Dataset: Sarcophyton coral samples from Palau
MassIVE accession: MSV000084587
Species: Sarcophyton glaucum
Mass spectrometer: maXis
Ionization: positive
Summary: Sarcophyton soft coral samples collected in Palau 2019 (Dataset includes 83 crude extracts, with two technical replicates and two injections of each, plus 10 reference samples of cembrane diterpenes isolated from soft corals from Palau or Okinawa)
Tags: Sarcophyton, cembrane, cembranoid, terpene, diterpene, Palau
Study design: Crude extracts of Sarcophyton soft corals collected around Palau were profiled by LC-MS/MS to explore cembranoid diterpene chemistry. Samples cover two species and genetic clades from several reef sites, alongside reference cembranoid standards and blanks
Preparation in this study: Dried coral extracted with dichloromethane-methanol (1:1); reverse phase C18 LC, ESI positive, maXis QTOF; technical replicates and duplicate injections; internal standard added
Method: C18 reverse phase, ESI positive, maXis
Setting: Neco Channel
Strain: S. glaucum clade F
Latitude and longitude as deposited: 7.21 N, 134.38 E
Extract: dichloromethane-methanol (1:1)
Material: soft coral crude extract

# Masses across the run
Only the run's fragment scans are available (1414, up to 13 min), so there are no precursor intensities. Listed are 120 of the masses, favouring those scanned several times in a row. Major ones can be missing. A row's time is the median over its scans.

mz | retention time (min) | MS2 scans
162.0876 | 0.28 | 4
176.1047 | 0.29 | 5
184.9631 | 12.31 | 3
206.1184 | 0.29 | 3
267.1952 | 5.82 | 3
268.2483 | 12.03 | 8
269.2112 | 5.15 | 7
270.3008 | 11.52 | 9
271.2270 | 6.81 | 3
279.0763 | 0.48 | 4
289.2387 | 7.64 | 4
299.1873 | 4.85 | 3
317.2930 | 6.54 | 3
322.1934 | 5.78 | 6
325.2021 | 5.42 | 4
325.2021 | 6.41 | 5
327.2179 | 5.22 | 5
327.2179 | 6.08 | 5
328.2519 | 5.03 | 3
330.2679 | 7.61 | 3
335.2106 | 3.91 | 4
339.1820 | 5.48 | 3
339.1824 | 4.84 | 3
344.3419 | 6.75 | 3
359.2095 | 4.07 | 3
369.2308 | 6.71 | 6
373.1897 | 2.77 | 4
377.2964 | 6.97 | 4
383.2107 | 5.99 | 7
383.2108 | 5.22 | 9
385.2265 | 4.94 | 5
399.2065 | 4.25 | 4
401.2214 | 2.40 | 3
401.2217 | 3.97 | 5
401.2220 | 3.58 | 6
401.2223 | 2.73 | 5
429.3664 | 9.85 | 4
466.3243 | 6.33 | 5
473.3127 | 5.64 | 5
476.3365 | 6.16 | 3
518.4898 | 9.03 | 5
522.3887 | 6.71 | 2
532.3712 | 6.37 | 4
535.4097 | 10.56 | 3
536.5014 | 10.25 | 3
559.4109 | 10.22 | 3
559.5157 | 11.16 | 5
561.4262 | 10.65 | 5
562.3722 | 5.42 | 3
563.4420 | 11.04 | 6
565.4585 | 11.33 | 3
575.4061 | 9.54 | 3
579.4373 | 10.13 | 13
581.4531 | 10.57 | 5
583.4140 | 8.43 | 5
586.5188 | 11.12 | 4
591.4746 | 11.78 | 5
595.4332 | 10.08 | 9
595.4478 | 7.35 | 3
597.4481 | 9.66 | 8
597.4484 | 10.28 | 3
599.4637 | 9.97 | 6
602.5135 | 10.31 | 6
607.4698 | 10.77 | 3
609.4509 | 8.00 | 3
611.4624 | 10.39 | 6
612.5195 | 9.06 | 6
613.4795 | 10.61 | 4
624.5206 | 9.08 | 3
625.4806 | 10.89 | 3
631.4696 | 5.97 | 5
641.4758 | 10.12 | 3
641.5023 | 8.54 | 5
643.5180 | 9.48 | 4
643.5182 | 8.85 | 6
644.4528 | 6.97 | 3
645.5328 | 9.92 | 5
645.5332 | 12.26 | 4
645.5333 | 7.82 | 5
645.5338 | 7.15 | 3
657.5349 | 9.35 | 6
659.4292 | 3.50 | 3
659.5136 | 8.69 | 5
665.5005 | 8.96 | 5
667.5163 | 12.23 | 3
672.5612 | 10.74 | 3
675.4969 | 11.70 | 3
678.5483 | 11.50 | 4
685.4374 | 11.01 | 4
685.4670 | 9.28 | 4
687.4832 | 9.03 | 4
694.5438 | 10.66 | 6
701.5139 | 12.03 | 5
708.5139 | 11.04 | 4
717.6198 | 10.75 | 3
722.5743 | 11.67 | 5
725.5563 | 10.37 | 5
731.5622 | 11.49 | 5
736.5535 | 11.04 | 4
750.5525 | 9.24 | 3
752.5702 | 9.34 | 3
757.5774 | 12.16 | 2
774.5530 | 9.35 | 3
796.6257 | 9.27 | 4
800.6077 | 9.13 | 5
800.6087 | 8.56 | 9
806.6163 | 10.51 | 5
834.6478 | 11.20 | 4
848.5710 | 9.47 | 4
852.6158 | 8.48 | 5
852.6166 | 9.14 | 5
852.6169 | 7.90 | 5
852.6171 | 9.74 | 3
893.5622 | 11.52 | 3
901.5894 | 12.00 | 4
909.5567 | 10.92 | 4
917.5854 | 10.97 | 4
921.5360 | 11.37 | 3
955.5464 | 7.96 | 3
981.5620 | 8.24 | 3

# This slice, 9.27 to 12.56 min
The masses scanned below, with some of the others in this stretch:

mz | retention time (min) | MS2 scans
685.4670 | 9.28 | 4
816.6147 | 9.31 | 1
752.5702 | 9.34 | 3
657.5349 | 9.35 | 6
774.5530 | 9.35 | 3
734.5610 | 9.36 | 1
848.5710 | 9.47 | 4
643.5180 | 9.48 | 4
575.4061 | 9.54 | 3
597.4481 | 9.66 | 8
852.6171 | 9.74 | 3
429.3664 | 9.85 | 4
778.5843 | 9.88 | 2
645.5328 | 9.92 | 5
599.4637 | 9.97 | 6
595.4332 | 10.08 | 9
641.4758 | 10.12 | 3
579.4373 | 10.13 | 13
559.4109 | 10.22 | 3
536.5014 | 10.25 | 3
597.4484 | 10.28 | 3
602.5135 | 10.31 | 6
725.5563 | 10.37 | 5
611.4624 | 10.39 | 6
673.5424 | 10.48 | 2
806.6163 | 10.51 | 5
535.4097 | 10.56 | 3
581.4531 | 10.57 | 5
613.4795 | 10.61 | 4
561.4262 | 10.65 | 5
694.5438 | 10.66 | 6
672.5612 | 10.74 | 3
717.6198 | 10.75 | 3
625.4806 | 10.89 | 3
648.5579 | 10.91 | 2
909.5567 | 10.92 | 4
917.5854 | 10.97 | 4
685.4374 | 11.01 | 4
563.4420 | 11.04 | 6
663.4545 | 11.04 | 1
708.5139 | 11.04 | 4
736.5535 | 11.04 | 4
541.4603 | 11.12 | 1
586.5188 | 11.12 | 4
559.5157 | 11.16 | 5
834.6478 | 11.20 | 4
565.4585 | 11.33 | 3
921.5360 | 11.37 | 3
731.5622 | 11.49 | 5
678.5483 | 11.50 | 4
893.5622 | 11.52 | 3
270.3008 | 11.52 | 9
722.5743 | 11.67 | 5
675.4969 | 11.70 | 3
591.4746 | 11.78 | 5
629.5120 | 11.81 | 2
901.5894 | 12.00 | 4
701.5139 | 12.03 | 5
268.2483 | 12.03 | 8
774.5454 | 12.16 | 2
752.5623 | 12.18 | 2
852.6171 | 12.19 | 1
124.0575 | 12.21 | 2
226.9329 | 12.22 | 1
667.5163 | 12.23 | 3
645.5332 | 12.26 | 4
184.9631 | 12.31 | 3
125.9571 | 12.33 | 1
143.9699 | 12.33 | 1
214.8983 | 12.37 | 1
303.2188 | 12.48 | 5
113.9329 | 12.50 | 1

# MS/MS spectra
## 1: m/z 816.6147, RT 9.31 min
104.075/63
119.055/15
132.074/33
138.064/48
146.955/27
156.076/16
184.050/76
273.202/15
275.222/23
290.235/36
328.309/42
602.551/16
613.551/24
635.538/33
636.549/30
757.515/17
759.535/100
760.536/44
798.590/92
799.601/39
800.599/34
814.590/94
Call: Neutral losses: C6H12O6 to 636.549. No confident formula. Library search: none.

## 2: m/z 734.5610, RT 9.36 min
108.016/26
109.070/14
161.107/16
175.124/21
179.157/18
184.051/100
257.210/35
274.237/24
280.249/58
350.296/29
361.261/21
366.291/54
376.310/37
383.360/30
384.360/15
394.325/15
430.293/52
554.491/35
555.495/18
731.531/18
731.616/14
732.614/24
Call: No confident formula. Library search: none.

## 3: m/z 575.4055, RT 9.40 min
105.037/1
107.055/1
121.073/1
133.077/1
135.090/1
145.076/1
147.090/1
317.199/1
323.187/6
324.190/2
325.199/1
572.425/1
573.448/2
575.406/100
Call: By mass alone: 145.076 C9H9N2+, 133.077 C8H9N2+. No confident formula. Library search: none.

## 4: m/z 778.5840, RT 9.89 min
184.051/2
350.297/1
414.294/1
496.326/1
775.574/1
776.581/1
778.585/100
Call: Ion formula probably C43H81NNaO9+. Another ion of the same compound would help confirm this. (p = 0.68).
Assigned peaks: 184.051 C12H8O2+• | 350.297 C26H38+•

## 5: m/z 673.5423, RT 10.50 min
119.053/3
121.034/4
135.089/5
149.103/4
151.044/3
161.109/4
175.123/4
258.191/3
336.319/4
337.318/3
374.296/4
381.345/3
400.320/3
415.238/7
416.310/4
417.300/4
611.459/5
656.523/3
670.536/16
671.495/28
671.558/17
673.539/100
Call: Ion formula probably C42H73O6+. This scan alone may not settle the call.

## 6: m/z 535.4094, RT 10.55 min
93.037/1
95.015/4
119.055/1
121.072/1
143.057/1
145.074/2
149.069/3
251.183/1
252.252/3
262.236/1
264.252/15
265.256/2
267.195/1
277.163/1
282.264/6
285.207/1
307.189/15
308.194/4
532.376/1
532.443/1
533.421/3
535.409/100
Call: No confident formula. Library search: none.

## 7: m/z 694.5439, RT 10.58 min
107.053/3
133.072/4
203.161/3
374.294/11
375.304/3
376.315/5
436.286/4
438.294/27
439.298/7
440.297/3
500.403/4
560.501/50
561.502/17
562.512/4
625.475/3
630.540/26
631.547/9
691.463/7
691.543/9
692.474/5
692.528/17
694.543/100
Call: Reads as inorganic or metal-containing ion. (p = 0.80)

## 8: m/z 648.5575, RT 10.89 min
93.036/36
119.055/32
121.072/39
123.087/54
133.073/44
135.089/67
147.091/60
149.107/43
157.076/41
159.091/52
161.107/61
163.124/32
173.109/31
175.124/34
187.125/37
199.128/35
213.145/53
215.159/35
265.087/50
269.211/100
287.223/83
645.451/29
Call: By mass alone: 161.107 C10H13N2+, 159.091 C10H11N2+, 157.076 C10H9N2+, 149.107 C9H13N2+. Often a marker: 159.091 (tryptophan immonium); isomers are possible. No confident formula. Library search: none.

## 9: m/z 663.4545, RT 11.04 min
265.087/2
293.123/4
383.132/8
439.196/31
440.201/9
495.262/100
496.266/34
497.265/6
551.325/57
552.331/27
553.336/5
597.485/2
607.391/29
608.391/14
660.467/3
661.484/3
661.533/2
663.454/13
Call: Ion formula C42H64O4P+; adduct and structure open. This scan alone may not settle the call.

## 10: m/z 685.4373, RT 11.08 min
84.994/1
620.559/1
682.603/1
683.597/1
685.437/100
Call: Ion formula C42H63NaO4P+; adduct and structure open. Another ion of the same compound would help confirm this.

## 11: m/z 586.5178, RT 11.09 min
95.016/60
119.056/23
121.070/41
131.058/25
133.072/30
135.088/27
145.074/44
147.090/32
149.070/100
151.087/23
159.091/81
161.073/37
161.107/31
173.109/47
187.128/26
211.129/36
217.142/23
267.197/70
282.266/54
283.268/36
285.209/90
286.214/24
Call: By mass alone: 161.107 C10H13N2+, 159.091 C10H11N2+, 151.087 C8H11N2O+. Often a marker: 159.091 (tryptophan immonium); isomers are possible. No confident formula. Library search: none.

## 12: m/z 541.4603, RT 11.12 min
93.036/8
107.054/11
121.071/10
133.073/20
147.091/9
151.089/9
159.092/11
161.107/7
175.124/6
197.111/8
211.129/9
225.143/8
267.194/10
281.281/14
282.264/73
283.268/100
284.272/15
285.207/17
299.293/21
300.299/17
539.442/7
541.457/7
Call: By mass alone: 161.107 C10H13N2+, 159.092 C10H11N2+. No confident formula. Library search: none.

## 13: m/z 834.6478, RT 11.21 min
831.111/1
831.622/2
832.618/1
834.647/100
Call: Ion formula probably C47H89NNaO9+. Another ion of the same compound would help confirm this.

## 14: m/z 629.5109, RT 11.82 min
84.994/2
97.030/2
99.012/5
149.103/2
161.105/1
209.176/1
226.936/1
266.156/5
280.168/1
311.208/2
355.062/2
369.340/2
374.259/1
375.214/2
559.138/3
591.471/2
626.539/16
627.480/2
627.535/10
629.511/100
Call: Reads as inorganic or metal-containing ion. This scan alone may not settle the call. (p = 0.78)

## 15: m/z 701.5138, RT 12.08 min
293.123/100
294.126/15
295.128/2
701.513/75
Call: Candidate ion formulas, none certain: C39H74O8P+ 0.56. Top candidate: [M+H]+ of C39H73O8P. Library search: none.

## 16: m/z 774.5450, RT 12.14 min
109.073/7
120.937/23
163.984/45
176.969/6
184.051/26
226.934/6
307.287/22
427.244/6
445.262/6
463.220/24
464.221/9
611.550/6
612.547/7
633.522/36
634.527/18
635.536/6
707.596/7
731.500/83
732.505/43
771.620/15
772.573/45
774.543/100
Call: Tentatively the lipid PE O-38:5 (C43H78NO7P, [M+Na]+). Another ion of the same compound would help confirm this. (p = 0.54).
Assigned peaks: 463.220 C23H37NaO6P+ | 633.522 C41H70NaO3+ | 731.500 C41H73NaO7P+ loss of C2H5N | 732.505 C41H74NaO7P+• | 774.543 precursor

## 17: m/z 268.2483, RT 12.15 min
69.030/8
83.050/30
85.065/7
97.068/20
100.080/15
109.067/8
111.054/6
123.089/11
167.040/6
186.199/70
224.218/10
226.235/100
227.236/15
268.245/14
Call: No confident formula. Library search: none.

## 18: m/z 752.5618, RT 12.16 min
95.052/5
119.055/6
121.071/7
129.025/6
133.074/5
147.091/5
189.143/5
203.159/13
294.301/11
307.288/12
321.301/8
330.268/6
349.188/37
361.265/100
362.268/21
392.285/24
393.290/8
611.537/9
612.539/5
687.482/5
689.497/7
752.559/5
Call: Comes out with scan 16, and together they fit one molecule, C43H78NO7P, as [M+Na]+ there and [M+H]+ here. Tentatively the lipid PE O-38:5 (C43H78NO7P, [M+H]+). This scan alone may not settle the call. (p = 0.69)

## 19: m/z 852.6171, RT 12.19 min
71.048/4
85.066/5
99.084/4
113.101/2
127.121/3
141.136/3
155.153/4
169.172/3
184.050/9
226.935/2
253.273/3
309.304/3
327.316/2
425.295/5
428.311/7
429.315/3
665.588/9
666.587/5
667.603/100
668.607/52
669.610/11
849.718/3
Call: Ion formula probably C48H87NO9P+. (p = 0.52).
Assigned peaks: 665.588 C45H77O3+ | 667.603 C45H79O3+

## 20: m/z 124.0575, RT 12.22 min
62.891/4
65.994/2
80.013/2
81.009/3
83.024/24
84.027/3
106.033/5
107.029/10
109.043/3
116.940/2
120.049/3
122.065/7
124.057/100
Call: No confident formula. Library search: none.

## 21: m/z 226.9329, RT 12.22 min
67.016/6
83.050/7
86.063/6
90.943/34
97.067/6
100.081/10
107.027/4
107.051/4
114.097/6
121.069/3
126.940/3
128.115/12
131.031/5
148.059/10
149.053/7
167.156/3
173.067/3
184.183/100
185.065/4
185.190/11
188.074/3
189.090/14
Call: Reads as inorganic or metal-containing ion. This scan alone may not settle the call. (p = 0.69)

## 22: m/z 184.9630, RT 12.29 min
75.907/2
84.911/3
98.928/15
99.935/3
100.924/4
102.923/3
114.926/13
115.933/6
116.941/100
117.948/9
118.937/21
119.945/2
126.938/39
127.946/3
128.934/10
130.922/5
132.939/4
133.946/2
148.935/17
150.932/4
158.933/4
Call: Reads as inorganic or metal-containing ion. (p = 0.80)

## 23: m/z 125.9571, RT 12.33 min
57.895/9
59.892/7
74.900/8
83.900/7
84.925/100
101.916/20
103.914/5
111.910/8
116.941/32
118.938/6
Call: Reads as inorganic or metal-containing ion. (p = 0.80)

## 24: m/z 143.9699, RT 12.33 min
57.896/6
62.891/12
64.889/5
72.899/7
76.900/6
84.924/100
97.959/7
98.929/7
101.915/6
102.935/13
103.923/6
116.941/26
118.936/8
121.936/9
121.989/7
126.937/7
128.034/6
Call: Reads as inorganic or metal-containing ion. (p = 0.80)

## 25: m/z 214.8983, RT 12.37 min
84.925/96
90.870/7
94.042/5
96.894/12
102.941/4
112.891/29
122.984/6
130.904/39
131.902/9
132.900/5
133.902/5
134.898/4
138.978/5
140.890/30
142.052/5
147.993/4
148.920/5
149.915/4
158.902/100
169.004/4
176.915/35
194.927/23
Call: Reads as inorganic or metal-containing ion. (p = 0.80)

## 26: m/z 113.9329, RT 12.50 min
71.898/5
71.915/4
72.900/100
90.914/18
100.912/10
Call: Reads as inorganic or metal-containing ion. (p = 0.80)

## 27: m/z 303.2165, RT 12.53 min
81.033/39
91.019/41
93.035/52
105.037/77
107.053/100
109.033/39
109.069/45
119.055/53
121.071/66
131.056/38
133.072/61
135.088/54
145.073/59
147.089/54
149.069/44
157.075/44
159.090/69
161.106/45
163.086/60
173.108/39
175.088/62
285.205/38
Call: Neutral losses: H2O to 285.205. By mass alone: 81.033 C5H5O+. No confident formula. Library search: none.

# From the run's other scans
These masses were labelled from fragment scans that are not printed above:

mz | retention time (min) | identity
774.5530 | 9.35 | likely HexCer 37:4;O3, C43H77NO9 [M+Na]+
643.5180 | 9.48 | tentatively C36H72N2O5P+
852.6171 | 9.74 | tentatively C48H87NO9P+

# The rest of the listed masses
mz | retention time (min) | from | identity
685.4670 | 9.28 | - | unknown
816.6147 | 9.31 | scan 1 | unknown
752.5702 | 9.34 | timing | probably [M+H]+ of the molecule that gives 774.5530 (likely HexCer 37:4;O3)
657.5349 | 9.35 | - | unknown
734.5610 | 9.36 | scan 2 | unknown
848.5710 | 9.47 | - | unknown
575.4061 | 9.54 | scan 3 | unknown
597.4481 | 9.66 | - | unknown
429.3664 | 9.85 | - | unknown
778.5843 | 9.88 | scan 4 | tentatively C43H81NNaO9+
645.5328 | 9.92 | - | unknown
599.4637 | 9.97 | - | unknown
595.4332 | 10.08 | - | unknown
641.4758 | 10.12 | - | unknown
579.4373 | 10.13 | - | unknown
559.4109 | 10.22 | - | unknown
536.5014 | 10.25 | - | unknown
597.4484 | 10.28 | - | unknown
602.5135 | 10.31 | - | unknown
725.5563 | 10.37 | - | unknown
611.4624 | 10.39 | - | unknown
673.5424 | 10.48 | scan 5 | tentatively C42H73O6+
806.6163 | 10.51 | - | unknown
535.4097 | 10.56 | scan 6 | unknown
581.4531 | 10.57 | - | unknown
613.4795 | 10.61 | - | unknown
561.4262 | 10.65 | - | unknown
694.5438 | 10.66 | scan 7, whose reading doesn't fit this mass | unknown
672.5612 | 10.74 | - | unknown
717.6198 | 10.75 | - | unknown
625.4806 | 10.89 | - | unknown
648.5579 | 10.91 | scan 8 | unknown
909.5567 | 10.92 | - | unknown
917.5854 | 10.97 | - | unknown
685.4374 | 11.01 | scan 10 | probably C42H63NaO4P+
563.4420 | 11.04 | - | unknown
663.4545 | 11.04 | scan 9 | probably C42H64O4P+
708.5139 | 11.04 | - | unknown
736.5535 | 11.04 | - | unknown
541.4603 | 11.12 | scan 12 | unknown
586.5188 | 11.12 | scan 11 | unknown
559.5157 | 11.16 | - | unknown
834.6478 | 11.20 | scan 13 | tentatively C47H89NNaO9+
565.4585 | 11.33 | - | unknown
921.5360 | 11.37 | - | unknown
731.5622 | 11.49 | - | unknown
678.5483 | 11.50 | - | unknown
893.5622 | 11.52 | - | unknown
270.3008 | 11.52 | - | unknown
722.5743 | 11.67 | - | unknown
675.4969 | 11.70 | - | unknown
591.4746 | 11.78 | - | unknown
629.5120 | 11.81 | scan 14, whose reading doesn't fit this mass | unknown
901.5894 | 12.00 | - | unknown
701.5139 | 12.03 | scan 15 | unknown
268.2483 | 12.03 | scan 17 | unknown
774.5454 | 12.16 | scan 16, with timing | probably [M+Na]+ of the molecule that gives 752.5623 (tentatively PE O-38:5)
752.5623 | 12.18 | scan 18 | tentatively PE O-38:5, C43H78NO7P [M+H]+
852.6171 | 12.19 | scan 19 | tentatively C48H87NO9P+
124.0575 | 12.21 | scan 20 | unknown
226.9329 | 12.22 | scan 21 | probably an inorganic or metal-containing ion
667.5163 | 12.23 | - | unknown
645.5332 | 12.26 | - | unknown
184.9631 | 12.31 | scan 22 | probably an inorganic or metal-containing ion
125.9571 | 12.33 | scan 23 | probably an inorganic or metal-containing ion
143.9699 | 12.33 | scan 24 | probably an inorganic or metal-containing ion
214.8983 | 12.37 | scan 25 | probably an inorganic or metal-containing ion
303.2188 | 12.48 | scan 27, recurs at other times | unknown (perhaps background, or a peak's tail)
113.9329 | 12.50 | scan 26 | probably an inorganic or metal-containing ion

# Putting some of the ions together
- At 9.35 min, 2 masses probably come from one molecule, likely HexCer 37:4;O3 (C43H77NO9): 774.5530 [M+Na]+ and 752.5702 [M+H]+.
- At 12.18 min, 2 masses probably come from one molecule, tentatively PE O-38:5 (C43H78NO7P): 752.5623 [M+H]+ and 774.5454 [M+Na]+.